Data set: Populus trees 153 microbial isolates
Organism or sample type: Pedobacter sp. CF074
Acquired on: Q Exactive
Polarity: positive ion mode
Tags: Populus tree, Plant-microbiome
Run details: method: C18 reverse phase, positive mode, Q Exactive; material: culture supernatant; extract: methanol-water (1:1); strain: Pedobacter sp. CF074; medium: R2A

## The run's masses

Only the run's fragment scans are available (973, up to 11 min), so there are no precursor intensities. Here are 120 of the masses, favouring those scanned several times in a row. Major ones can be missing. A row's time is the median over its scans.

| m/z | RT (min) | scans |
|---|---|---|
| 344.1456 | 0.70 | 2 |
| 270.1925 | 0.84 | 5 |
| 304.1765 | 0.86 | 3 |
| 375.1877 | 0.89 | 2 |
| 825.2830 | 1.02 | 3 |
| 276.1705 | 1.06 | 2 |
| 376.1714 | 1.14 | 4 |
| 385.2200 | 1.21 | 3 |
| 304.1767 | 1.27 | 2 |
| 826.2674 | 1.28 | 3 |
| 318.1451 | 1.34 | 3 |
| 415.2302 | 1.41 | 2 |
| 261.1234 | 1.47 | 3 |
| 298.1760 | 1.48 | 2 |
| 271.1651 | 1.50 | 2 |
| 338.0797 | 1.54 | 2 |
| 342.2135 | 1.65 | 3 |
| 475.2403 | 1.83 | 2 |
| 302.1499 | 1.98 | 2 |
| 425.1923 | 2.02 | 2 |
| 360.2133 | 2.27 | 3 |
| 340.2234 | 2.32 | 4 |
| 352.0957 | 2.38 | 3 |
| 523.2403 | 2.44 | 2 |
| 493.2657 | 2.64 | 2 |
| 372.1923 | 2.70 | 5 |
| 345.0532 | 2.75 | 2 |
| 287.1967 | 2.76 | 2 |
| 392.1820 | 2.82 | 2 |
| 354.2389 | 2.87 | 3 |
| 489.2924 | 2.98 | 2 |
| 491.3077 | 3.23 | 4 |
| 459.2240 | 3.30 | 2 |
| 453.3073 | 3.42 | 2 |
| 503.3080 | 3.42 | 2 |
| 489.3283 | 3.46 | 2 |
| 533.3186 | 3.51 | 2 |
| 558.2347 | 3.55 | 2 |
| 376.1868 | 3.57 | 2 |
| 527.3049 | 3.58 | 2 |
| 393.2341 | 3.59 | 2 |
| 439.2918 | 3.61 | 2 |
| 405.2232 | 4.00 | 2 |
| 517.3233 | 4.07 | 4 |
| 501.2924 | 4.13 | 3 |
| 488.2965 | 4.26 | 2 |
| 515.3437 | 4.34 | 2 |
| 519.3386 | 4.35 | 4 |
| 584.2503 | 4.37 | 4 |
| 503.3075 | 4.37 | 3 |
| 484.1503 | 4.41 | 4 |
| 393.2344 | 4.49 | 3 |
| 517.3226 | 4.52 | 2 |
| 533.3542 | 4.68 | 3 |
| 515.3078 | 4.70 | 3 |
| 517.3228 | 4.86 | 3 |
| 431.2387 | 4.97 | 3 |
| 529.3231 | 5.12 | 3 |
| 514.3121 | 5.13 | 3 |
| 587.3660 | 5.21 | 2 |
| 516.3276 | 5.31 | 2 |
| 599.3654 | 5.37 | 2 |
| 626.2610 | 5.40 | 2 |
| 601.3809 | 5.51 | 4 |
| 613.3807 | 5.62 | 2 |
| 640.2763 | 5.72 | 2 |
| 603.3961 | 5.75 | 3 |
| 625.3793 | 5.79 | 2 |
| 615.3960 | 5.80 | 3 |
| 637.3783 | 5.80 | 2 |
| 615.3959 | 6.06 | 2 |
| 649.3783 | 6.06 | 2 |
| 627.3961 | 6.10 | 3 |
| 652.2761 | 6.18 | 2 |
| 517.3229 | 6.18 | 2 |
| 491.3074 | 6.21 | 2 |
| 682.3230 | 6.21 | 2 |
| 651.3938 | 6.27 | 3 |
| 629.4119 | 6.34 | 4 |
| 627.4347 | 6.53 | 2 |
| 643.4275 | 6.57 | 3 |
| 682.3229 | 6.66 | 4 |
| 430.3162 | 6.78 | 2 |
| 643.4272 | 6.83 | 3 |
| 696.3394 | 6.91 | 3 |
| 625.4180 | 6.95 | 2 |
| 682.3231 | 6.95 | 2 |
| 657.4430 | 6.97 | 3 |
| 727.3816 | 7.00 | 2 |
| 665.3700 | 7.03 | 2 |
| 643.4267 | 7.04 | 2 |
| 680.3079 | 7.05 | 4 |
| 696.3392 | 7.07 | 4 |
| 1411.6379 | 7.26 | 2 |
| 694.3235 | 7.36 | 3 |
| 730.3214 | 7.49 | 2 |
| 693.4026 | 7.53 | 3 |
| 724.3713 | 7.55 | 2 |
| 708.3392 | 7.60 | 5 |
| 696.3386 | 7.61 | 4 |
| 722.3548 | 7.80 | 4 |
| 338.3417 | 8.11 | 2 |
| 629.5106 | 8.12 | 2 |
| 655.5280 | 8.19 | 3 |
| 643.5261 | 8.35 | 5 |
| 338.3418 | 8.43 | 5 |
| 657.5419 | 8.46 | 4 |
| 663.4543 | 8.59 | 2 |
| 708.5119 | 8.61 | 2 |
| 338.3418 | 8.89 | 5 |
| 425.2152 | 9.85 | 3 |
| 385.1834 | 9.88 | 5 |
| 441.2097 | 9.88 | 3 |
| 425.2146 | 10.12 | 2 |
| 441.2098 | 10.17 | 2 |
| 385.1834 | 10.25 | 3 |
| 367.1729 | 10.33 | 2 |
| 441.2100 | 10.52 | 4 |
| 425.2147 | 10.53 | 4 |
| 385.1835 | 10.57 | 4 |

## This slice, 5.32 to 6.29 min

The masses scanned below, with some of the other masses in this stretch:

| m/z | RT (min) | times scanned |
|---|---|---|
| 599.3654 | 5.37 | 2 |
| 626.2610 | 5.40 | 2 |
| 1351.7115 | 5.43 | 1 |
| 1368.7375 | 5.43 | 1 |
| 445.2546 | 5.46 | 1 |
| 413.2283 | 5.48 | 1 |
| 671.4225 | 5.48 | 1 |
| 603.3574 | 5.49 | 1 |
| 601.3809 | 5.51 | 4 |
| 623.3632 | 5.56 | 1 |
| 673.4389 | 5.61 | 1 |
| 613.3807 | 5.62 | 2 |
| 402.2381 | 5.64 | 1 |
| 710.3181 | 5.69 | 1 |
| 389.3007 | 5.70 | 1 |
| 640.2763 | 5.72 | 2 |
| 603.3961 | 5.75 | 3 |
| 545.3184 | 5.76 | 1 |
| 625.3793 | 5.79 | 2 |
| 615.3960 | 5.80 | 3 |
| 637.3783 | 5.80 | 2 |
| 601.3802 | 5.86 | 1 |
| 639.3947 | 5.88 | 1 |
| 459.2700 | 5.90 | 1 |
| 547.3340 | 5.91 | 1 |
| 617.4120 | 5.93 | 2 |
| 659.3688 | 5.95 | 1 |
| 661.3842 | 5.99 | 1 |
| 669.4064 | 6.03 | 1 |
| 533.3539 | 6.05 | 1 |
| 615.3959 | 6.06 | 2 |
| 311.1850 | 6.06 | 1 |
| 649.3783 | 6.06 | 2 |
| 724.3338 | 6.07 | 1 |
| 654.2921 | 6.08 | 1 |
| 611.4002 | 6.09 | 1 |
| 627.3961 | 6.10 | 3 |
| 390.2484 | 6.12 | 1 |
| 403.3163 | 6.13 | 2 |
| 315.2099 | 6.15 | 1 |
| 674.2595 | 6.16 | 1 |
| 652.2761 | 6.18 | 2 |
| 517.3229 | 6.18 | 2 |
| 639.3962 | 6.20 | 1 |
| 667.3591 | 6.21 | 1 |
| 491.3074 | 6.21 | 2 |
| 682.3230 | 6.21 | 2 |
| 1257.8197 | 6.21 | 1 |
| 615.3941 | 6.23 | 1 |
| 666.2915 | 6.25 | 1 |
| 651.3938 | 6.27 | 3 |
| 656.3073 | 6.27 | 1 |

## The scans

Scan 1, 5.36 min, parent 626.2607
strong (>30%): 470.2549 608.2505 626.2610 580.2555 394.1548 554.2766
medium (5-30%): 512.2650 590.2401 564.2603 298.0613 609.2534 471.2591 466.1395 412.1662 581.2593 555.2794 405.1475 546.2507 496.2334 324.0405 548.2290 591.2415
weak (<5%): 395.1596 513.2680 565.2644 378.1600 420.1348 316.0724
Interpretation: Ion formula probably C34H36N5O7+.
Annotated peaks: 316.0724 C18H10N3O3+; 378.1600 C25H20N3O+; 394.1548 C25H20N3O2+; 405.1475 C28H21O3+; 412.1662 C25H22N3O3+; 420.1348 C26H18N3O3+; 466.1395 C27H20N3O5+ loss of C7H16N2O2; 470.2549 C28H32N5O2+ loss of C6H4O5; 512.2650 C30H34N5O3+ loss of C4H2O4; 548.2290 C32H30N5O4+ loss of C2H6O3; 554.2766 C32H36N5O4+ loss of C2O3; 564.2603 C33H34N5O4+ loss of CH2O3; 580.2555 C33H34N5O5+ loss of CH2O2; 590.2401 C34H32N5O5+ loss of 2 H2O; 608.2505 C34H34N5O6+ loss of H2O; 626.2610 C34H36N5O7+ precursor

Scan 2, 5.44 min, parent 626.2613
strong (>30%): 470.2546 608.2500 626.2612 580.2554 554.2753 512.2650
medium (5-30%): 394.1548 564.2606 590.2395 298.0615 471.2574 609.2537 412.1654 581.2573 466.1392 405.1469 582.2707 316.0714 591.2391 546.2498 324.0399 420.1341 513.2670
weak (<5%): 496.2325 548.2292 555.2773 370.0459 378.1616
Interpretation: Ion formula probably C34H36N5O7+.
Annotated peaks: 316.0714 C18H10N3O3+; 394.1548 C25H20N3O2+; 412.1654 C25H22N3O3+; 420.1341 C26H18N3O3+; 466.1392 C27H20N3O5+ loss of C7H16N2O2; 470.2546 C28H32N5O2+ loss of C6H4O5; 512.2650 C30H34N5O3+ loss of C4H2O4; 548.2292 C32H30N5O4+ loss of C2H6O3; 554.2753 C32H36N5O4+ loss of C2O3; 564.2606 C33H34N5O4+ loss of CH2O3; 580.2554 C33H34N5O5+ loss of CH2O2; 582.2707 C33H36N5O5+ loss of CO2; 590.2395 C34H32N5O5+ loss of 2 H2O; 608.2500 C34H34N5O6+ loss of H2O; 626.2612 C34H36N5O7+ precursor

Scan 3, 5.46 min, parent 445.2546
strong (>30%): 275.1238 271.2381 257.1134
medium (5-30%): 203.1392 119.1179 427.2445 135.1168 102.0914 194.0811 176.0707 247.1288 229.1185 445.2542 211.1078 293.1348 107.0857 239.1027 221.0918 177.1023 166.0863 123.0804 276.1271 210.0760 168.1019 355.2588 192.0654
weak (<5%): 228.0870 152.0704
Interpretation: Ion C21H37N2O8+, likely [M+H]+ of C21H36N2O8; structure open.
Annotated peaks: 102.0914 C5H12NO+; 107.0857 C8H11+; 119.1179 C5H15N2O+; 123.0804 C8H11O+; 135.1168 C10H15+; 152.0704 C8H10NO2+; 166.0863 C9H12NO2+; 168.1019 C9H14NO2+; 176.0707 C10H10NO2+; 177.1023 C10H13N2O+; 192.0654 C10H10NO3+; 194.0811 C10H12NO3+; 203.1392 C9H19N2O3+; 210.0760 C10H12NO4+; 211.1078 C10H15N2O3+; 221.0918 C11H13N2O3+; 228.0870 C10H14NO5+; 229.1185 C10H17N2O4+; 239.1027 C11H15N2O4+; 247.1288 C10H19N2O5+ loss of C11H18O3; 257.1134 C11H17N2O5+ loss of C10H20O3; 271.2381 C15H31N2O2+ loss of C6H6O6; 275.1238 C11H19N2O6+ loss of C10H18O2; 293.1348 C11H21N2O7+ loss of C10H16O; 355.2588 C19H35N2O4+ loss of C2H2O4; 427.2445 C21H35N2O7+ loss of H2O; 445.2542 C21H37N2O8+ precursor

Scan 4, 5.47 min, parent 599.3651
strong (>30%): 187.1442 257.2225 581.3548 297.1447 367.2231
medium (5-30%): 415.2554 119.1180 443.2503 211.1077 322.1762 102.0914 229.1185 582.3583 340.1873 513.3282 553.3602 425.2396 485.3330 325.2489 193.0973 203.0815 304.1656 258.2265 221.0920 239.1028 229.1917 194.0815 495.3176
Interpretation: Ion C29H51N4O9+, likely [M+H]+ of C29H50N4O9; structure open. Class: Fatty Acyls.
Annotated peaks: 102.0914 C5H12NO+; 119.1180 C5H15N2O+; 187.1442 C9H19N2O2+; 193.0973 C10H13N2O2+; 194.0815 C10H12NO3+; 203.0815 C11H11N2O2+; 211.1077 C10H15N2O3+; 221.0920 C11H13N2O3+; 229.1185 C10H17N2O4+; 229.1917 C12H25N2O2+; 239.1028 C11H15N2O4+; 257.2225 C14H29N2O2+; 297.1447 C14H21N2O5+; 304.1656 C16H22N3O3+; 322.1762 C16H24N3O4+; 325.2489 C18H33N2O3+; 340.1873 C16H26N3O5+; 367.2231 C19H31N2O5+; 415.2554 C19H35N4O6+ loss of C10H16O3; 425.2396 C20H33N4O6+ loss of C9H18O3; 443.2503 C20H35N4O7+ loss of C9H16O2; 485.3330 C24H45N4O6+ loss of C5H6O3; 495.3176 C25H43N4O6+ loss of C4H8O3; 513.3282 C25H45N4O7+ loss of C4H6O2; 553.3602 C28H49N4O7+ loss of CH2O2; 581.3548 C29H49N4O8+ loss of H2O

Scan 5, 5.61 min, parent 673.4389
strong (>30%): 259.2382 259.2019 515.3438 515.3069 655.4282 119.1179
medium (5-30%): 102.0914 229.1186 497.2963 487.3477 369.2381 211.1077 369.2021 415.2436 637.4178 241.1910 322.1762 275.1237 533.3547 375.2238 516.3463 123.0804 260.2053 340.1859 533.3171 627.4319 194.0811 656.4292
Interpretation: Precursor loses H2O to 655.4282, 2 H2O to 637.4178, CH2O2 to 627.4319. Tentative formulas, best first: C33H61N4O10+ 0.77. The first would be C33H60N4O10 as [M+H]+. Assuming C33H61N4O10+: fragments: 655.4282 C33H59N4O9+, 637.4178 C33H57N4O8+, 627.4319 C32H59N4O8+, 533.3547 C25H49N4O8+, 533.3171 C24H45N4O9+, 515.3438 C25H47N4O7+, 515.3069 C24H43N4O8+, 497.2963 C24H41N4O7+, 487.3477 C24H47N4O6+, 415.2436 C20H35N2O7+, 375.2238 C16H31N4O6+, 369.2381 C19H33N2O5+, 369.2021 C18H29N2O6+, 340.1859 C16H26N3O5+, 322.1762 C16H24N3O4+, 275.1237 C11H19N2O6+, 259.2382 C14H31N2O2+, 259.2019 C13H27N2O3+, 241.1910 C13H25N2O2+, 229.1186 C10H17N2O4+, 211.1077 C10H15N2O3+, 194.0811 C10H12NO3+, 123.0804 C8H11O+, 119.1179 C5H15N2O+, 102.0914 C5H12NO+.

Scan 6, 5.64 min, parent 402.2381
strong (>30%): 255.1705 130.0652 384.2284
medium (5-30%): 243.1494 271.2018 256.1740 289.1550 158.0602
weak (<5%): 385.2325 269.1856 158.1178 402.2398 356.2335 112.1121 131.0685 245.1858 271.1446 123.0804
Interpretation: Ion C22H32N3O4+, likely [M+H]+ of C22H31N3O4; structure open. Class: Carboxylic acids and derivatives.
Annotated peaks: 130.0652 C9H8N+; 158.0602 C10H8NO+; 243.1494 C15H19N2O+ loss of C7H13NO3; 255.1705 C13H23N2O3+ loss of C9H9NO; 271.2018 C14H27N2O3+ loss of C8H5NO; 289.1550 C16H21N2O3+ loss of C6H11NO; 384.2284 C22H30N3O3+ loss of H2O; 402.2398 C22H32N3O4+ precursor

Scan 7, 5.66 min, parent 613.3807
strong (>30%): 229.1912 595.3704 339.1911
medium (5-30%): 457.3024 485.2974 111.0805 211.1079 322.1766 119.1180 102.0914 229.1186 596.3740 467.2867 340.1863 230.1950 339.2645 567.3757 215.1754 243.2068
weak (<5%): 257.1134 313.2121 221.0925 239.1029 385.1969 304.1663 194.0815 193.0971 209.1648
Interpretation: Ion C30H53N4O9+, likely [M+H]+ of C30H52N4O9; structure open.
Annotated peaks: 102.0914 C5H12NO+; 111.0805 C7H11O+; 119.1180 C5H15N2O+; 211.1079 C10H15N2O3+; 215.1754 C11H23N2O2+; 229.1186 C10H17N2O4+; 229.1912 C12H25N2O2+; 243.2068 C13H27N2O2+; 257.1134 C11H17N2O5+; 313.2121 C16H29N2O4+; 322.1766 C16H24N3O4+; 339.1911 C17H27N2O5+; 339.2645 C19H35N2O3+; 340.1863 C16H26N3O5+; 457.3024 C22H41N4O6+ loss of C8H12O3; 467.2867 C23H39N4O6+ loss of C7H14O3; 485.2974 C23H41N4O7+ loss of C7H12O2; 567.3757 C29H51N4O7+ loss of CH2O2; 595.3704 C30H51N4O8+ loss of H2O

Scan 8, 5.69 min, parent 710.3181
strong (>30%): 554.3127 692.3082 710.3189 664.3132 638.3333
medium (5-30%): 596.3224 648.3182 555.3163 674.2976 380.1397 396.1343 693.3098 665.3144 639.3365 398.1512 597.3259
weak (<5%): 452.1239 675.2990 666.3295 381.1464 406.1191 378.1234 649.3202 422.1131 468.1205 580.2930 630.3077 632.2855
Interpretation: Ion formula probably C39H44N5O8+.
Annotated peaks: 380.1397 C24H18N3O2+; 396.1343 C24H18N3O3+; 406.1191 C25H16N3O3+; 452.1239 C26H18N3O5+; 554.3127 C33H40N5O3+ loss of C6H4O5; 596.3224 C35H42N5O4+ loss of C4H2O4; 638.3333 C37H44N5O5+ loss of C2O3; 648.3182 C38H42N5O5+ loss of CH2O3; 664.3132 C38H42N5O6+ loss of CH2O2; 666.3295 C38H44N5O6+ loss of CO2; 674.2976 C39H40N5O6+ loss of 2 H2O; 692.3082 C39H42N5O7+ loss of H2O; 710.3189 C39H44N5O8+ precursor

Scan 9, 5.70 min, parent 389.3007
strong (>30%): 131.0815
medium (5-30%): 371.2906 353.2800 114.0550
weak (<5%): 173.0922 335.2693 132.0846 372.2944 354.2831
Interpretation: Ion C20H41N2O5+, likely [M+H]+ of C20H40N2O5; structure open. Class: Carboxylic acids and derivatives.
Annotated peaks: 114.0550 C5H8NO2+; 131.0815 C5H11N2O2+; 353.2800 C20H37N2O3+ loss of 2 H2O; 371.2906 C20H39N2O4+ loss of H2O

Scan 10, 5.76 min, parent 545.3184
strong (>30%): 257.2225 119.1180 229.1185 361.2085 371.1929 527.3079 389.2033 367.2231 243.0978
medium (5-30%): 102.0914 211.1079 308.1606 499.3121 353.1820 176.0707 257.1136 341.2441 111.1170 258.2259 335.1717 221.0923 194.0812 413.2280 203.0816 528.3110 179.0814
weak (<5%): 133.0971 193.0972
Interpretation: Ion C25H45N4O9+, likely [M+H]+ of C25H44N4O9; structure open. Class: Fatty Acyls.
Annotated peaks: 102.0914 C5H12NO+; 111.1170 C8H15+; 119.1180 C5H15N2O+; 133.0971 C5H13N2O2+; 176.0707 C10H10NO2+; 179.0814 C9H11N2O2+; 193.0972 C10H13N2O2+; 194.0812 C10H12NO3+; 203.0816 C11H11N2O2+; 211.1079 C10H15N2O3+; 221.0923 C11H13N2O3+; 229.1185 C10H17N2O4+; 243.0978 C10H15N2O5+; 257.1136 C11H17N2O5+; 257.2225 C14H29N2O2+; 308.1606 C15H22N3O4+; 341.2441 C18H33N2O4+; 361.2085 C15H29N4O6+ loss of C10H16O3; 367.2231 C19H31N2O5+ loss of C6H14N2O4; 371.1929 C16H27N4O6+ loss of C9H18O3; 389.2033 C16H29N4O7+ loss of C9H16O2; 413.2280 C20H33N2O7+ loss of C5H12N2O2; 499.3121 C24H43N4O7+ loss of CH2O2; 527.3079 C25H43N4O8+ loss of H2O

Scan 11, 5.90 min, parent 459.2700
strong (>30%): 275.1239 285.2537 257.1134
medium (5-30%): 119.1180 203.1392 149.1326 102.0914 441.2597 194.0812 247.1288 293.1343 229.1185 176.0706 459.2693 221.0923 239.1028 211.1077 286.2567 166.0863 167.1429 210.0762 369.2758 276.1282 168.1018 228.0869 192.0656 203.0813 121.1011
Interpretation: Ion C22H39N2O8+, likely [M+H]+ of C22H38N2O8; structure open.
Annotated peaks: 102.0914 C5H12NO+; 119.1180 C5H15N2O+; 121.1011 C9H13+; 149.1326 C11H17+; 166.0863 C9H12NO2+; 167.1429 C11H19O+; 168.1018 C9H14NO2+; 176.0706 C10H10NO2+; 192.0656 C10H10NO3+; 194.0812 C10H12NO3+; 203.0813 C11H11N2O2+; 203.1392 C9H19N2O3+; 210.0762 C10H12NO4+; 211.1077 C10H15N2O3+; 221.0923 C11H13N2O3+; 228.0869 C10H14NO5+; 229.1185 C10H17N2O4+; 239.1028 C11H15N2O4+; 247.1288 C10H19N2O5+; 257.1134 C11H17N2O5+; 275.1239 C11H19N2O6+ loss of C11H20O2; 285.2537 C16H33N2O2+ loss of C6H6O6; 293.1343 C11H21N2O7+ loss of C11H18O; 369.2758 C20H37N2O4+ loss of C2H2O4; 441.2597 C22H37N2O7+ loss of H2O; 459.2693 C22H39N2O8+ precursor

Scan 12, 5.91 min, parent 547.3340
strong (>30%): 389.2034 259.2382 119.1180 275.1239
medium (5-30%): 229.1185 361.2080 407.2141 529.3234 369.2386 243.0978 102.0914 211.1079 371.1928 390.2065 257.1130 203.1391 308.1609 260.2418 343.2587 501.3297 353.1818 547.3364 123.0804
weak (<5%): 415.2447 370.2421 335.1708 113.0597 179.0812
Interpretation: Ion C25H47N4O9+, likely [M+H]+ of C25H46N4O9; structure open. Class: Fatty Acyls.
Annotated peaks: 102.0914 C5H12NO+; 119.1180 C5H15N2O+; 123.0804 C8H11O+; 203.1391 C9H19N2O3+; 211.1079 C10H15N2O3+; 229.1185 C10H17N2O4+; 243.0978 C10H15N2O5+; 257.1130 C11H17N2O5+; 259.2382 C14H31N2O2+; 275.1239 C11H19N2O6+; 343.2587 C18H35N2O4+; 353.1818 C15H29O9+ loss of C10H18N4; 361.2080 C15H29N4O6+ loss of C10H18O3; 369.2386 C19H33N2O5+ loss of C6H14N2O4; 371.1928 C16H27N4O6+ loss of C9H20O3; 389.2034 C16H29N4O7+ loss of C9H18O2; 407.2141 C16H31N4O8+ loss of C9H16O; 415.2447 C20H35N2O7+ loss of C5H12N2O2; 501.3297 C24H45N4O7+ loss of CH2O2; 529.3234 C25H45N4O8+ loss of H2O; 547.3364 C25H47N4O9+ precursor

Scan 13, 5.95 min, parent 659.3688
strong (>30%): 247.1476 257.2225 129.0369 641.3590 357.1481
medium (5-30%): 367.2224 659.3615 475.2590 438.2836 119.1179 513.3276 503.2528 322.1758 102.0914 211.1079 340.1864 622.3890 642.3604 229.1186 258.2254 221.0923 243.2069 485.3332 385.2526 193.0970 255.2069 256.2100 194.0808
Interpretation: Precursor loses H2O to 641.3590. Small ions: 119.1179 C5H15N2O+, 102.0914 C5H12NO+.

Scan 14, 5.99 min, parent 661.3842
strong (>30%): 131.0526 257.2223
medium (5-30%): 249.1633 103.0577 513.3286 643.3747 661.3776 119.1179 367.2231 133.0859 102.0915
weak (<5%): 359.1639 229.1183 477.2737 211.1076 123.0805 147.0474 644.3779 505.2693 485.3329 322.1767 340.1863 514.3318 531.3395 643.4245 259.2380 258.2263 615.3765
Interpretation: Precursor loses H2O to 643.3747. Small ions: 133.0859 C6H13O3+, 119.1179 C5H15N2O+, 102.0915 C5H12NO+.

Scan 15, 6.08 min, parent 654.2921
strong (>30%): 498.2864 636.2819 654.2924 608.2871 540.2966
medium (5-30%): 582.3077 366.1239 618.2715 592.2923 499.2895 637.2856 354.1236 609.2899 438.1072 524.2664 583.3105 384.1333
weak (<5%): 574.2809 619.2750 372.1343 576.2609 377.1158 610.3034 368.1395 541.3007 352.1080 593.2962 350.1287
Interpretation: Precursor loses H2O to 636.2819, 2 H2O to 618.2715, CH2O2 to 608.2871. Tentative formulas, best first: C35H43F2N3O5P+ 0.33; C36H43ClF2N3O4+ 0.33.

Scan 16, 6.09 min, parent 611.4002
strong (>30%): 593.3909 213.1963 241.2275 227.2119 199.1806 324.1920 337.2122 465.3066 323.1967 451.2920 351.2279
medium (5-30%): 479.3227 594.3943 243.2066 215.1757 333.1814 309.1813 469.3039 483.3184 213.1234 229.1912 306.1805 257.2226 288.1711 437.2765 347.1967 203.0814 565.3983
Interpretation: Ion formula probably C31H55N4O8+. Another ion of the same compound would help confirm this.
Annotated peaks: 199.1806 C11H23N2O+; 203.0814 C11H11N2O2+; 213.1234 C10H17N2O3+; 213.1963 C12H25N2O+; 215.1757 C11H23N2O2+; 227.2119 C13H27N2O+; 229.1912 C12H25N2O2+; 241.2275 C14H29N2O+; 243.2066 C13H27N2O2+; 257.2226 C14H29N2O2+; 288.1711 C16H22N3O2+; 306.1805 C16H24N3O3+; 309.1813 C16H25N2O4+; 323.1967 C17H27N2O4+; 324.1920 C16H26N3O4+; 333.1814 C18H25N2O4+; 337.2122 C18H29N2O4+; 347.1967 C19H27N2O4+; 351.2279 C19H31N2O4+; 437.2765 C22H37N4O5+ loss of C9H18O3; 451.2920 C23H39N4O5+ loss of C8H16O3; 465.3066 C24H41N4O5+ loss of C7H14O3; 479.3227 C25H43N4O5+ loss of C6H12O3; 483.3184 C24H43N4O6+ loss of C7H12O2; 565.3983 C30H53N4O6+ loss of CH2O2; 593.3909 C31H53N4O7+ loss of H2O

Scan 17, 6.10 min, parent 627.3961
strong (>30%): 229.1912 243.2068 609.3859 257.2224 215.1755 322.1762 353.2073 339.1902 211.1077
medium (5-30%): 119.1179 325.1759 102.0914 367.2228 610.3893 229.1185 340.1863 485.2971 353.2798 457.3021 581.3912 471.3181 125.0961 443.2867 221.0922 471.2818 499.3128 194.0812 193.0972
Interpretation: Ion formula probably C31H55N4O9+.
Annotated peaks: 102.0914 C5H12NO+; 119.1179 C5H15N2O+; 125.0961 C8H13O+; 193.0972 C10H13N2O2+; 194.0812 C10H12NO3+; 211.1077 C10H15N2O3+; 215.1755 C11H23N2O2+; 221.0922 C11H13N2O3+; 229.1185 C10H17N2O4+; 229.1912 C12H25N2O2+; 243.2068 C13H27N2O2+; 257.2224 C14H29N2O2+; 322.1762 C16H24N3O4+; 325.1759 C16H25N2O5+; 339.1902 C17H27N2O5+; 340.1863 C16H26N3O5+; 353.2073 C18H29N2O5+; 353.2798 C20H37N2O3+; 367.2228 C19H31N2O5+; 443.2867 C21H39N4O6+ loss of C10H16O3; 457.3021 C22H41N4O6+ loss of C9H14O3; 471.2818 C22H39N4O7+ loss of C9H16O2; 471.3181 C23H43N4O6+ loss of C8H12O3; 485.2971 C23H41N4O7+ loss of C8H14O2; 499.3128 C24H43N4O7+ loss of C7H12O2; 581.3912 C30H53N4O7+ loss of CH2O2; 609.3859 C31H53N4O8+ loss of H2O

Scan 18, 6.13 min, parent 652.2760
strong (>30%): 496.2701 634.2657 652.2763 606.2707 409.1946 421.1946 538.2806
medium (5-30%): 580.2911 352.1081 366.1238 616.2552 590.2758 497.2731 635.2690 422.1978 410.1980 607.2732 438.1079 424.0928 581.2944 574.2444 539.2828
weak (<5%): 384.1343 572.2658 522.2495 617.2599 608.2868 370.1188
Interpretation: Level 4: C34H39F2N5O4S | [M+H]+.
Annotated peaks: 424.0928 C22H16F2N3O2S+; 438.1079 C23H18F2N3O2S+; 590.2758 C33H38F2N5OS+ loss of CH2O3; 606.2707 C33H38F2N5O2S+ loss of CH2O2; 616.2552 C34H36F2N5O2S+ loss of 2 H2O; 634.2657 C34H38F2N5O3S+ loss of H2O; 652.2763 C34H40F2N5O4S+ precursor

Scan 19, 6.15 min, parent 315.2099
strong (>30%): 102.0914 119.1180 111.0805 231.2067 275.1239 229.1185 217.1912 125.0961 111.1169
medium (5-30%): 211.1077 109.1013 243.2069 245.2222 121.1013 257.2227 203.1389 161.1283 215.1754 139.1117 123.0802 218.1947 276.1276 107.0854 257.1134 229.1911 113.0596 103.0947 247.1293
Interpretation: Small ions: 161.1283 C7H17N2O2+, 139.1117 C9H15O+, 125.0961 C8H13O+, 123.0802 C8H11O+, 121.1013 C9H13+, 119.1180 C5H15N2O+, 113.0596 C6H9O2+, 111.1169 C8H15+, 111.0805 C7H11O+, 109.1013 C8H13+, 107.0854 C8H11+, 102.0914 C5H12NO+. Tentative formulas, best first: C16H31N2O2S+ 0.24.

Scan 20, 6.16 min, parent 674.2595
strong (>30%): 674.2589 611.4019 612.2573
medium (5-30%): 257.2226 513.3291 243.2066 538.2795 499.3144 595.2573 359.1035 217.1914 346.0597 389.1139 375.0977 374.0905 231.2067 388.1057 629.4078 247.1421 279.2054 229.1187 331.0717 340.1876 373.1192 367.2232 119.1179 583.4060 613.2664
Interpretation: Elutes with scan 18, and the two masses fit one molecule, C34H39F2N5O4S, as [M+H]+ there and [M+Na]+ here. From this scan alone: Small ions: 119.1179 C5H15N2O+.

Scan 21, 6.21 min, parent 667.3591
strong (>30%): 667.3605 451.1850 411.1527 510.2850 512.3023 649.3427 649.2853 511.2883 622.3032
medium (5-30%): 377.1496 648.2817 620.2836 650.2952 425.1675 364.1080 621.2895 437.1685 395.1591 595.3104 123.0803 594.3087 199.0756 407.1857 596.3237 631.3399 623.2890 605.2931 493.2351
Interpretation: Small ions: 123.0803 C8H11O+. Tentative formulas, best first: C37H51N2O9+ 0.10.

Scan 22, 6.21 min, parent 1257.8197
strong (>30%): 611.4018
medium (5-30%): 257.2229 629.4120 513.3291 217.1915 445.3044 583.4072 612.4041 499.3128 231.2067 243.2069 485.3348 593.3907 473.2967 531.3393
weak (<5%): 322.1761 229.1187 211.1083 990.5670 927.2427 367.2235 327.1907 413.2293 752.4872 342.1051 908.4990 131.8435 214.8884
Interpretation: Ion formula probably C62H113N8O18+. Another ion of the same compound would help confirm this. Much of the strong signal is not assigned to this ion.

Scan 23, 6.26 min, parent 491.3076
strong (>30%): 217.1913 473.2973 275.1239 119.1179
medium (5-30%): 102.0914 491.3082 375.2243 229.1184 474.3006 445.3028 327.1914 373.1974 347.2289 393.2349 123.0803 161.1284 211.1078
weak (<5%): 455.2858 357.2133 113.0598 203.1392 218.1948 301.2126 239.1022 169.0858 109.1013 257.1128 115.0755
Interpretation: Ion C22H43N4O8+, likely [M+H]+ of C22H42N4O8; structure open. Class: Fatty Acyls.
Annotated peaks: 102.0914 C5H12NO+; 119.1179 C5H15N2O+; 123.0803 C8H11O+; 161.1284 C7H17N2O2+; 211.1078 C10H15N2O3+; 217.1913 C11H25N2O2+; 229.1184 C10H17N2O4+; 275.1239 C11H19N2O6+; 327.1914 C16H27N2O5+ loss of C6H16N2O3; 347.2289 C15H31N4O5+ loss of C7H12O3; 357.2133 C16H29N4O5+ loss of C6H14O3; 373.1974 C17H29N2O7+ loss of C5H14N2O; 375.2243 C16H31N4O6+ loss of C6H12O2; 393.2349 C16H33N4O7+ loss of C6H10O; 445.3028 C21H41N4O6+ loss of CH2O2; 455.2858 C22H39N4O6+ loss of 2 H2O; 473.2973 C22H41N4O7+ loss of H2O; 491.3082 C22H43N4O8+ precursor

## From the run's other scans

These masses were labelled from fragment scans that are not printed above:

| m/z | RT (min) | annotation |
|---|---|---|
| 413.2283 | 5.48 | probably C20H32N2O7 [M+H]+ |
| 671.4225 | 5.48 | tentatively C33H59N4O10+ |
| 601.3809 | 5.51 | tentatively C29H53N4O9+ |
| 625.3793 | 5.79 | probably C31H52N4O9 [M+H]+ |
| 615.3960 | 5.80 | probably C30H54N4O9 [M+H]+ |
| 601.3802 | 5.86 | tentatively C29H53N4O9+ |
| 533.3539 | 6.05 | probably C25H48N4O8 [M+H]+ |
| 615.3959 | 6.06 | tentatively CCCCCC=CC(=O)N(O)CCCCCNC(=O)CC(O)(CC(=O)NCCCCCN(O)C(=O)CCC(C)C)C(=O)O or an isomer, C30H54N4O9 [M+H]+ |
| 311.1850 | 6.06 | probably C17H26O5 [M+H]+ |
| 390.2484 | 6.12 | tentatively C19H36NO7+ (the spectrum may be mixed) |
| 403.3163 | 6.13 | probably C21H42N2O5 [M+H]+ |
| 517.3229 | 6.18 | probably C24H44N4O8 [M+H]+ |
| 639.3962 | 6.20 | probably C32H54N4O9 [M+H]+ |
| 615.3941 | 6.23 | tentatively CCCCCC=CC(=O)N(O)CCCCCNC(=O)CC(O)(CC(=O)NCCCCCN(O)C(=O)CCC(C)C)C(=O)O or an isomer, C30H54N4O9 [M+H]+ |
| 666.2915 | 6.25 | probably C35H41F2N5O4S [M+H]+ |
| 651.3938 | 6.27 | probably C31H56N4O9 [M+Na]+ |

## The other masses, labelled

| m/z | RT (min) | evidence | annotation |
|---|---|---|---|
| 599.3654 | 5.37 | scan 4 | probably C29H50N4O9 [M+H]+ |
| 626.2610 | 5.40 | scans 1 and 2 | tentatively C34H36N5O7+ |
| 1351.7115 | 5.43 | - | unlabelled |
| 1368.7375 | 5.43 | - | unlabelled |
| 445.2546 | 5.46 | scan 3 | probably C21H36N2O8 [M+H]+ |
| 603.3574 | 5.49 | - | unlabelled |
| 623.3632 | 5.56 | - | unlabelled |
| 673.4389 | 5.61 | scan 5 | unlabelled |
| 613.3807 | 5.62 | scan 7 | probably C30H52N4O9 [M+H]+ |
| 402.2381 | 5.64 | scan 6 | probably C22H31N3O4 [M+H]+ |
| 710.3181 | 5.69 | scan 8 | tentatively C39H44N5O8+ |
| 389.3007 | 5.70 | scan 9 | probably C20H40N2O5 [M+H]+ |
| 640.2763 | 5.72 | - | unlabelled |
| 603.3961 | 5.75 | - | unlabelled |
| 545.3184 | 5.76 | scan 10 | probably C25H44N4O9 [M+H]+ |
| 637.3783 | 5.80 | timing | probably [M+Na]+ of the molecule that gives 615.3960 (C30H54N4O9) |
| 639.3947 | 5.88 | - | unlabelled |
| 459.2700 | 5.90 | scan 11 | probably C22H38N2O8 [M+H]+ |
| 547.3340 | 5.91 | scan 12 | probably C25H46N4O9 [M+H]+ |
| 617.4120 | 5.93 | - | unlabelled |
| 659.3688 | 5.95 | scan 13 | unlabelled |
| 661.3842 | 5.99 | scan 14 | unlabelled |
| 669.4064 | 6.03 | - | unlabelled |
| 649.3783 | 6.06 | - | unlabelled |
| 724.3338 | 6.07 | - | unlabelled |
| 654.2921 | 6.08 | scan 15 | unlabelled |
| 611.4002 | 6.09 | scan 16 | tentatively C31H55N4O8+ |
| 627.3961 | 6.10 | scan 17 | tentatively C31H55N4O9+ |
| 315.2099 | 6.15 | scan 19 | unlabelled |
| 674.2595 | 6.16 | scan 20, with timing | probably [M+Na]+ of the molecule that gives 652.2761 (C34H39F2N5O4S) |
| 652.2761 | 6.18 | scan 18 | probably C34H39F2N5O4S [M+H]+ |
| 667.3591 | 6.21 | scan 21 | unlabelled |
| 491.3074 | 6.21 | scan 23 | probably C22H42N4O8 [M+H]+ |
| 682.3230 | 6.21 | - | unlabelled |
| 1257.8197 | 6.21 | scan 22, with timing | probably [2M+H]+ of the molecule that gives 651.3938 (C31H56N4O9) |
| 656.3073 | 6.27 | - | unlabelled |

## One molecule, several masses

- At 5.80 min, 2 masses probably come from one molecule, C30H54N4O9: 615.3960 [M+H]+ and 637.3783 [M+Na]+.
- At 6.18 min, 2 masses probably come from one molecule, C34H39F2N5O4S: 652.2761 [M+H]+ and 674.2595 [M+Na]+.
- At 6.27 min, 2 masses probably come from one molecule, C31H56N4O9: 651.3938 [M+Na]+ and 1257.8197 [2M+H]+.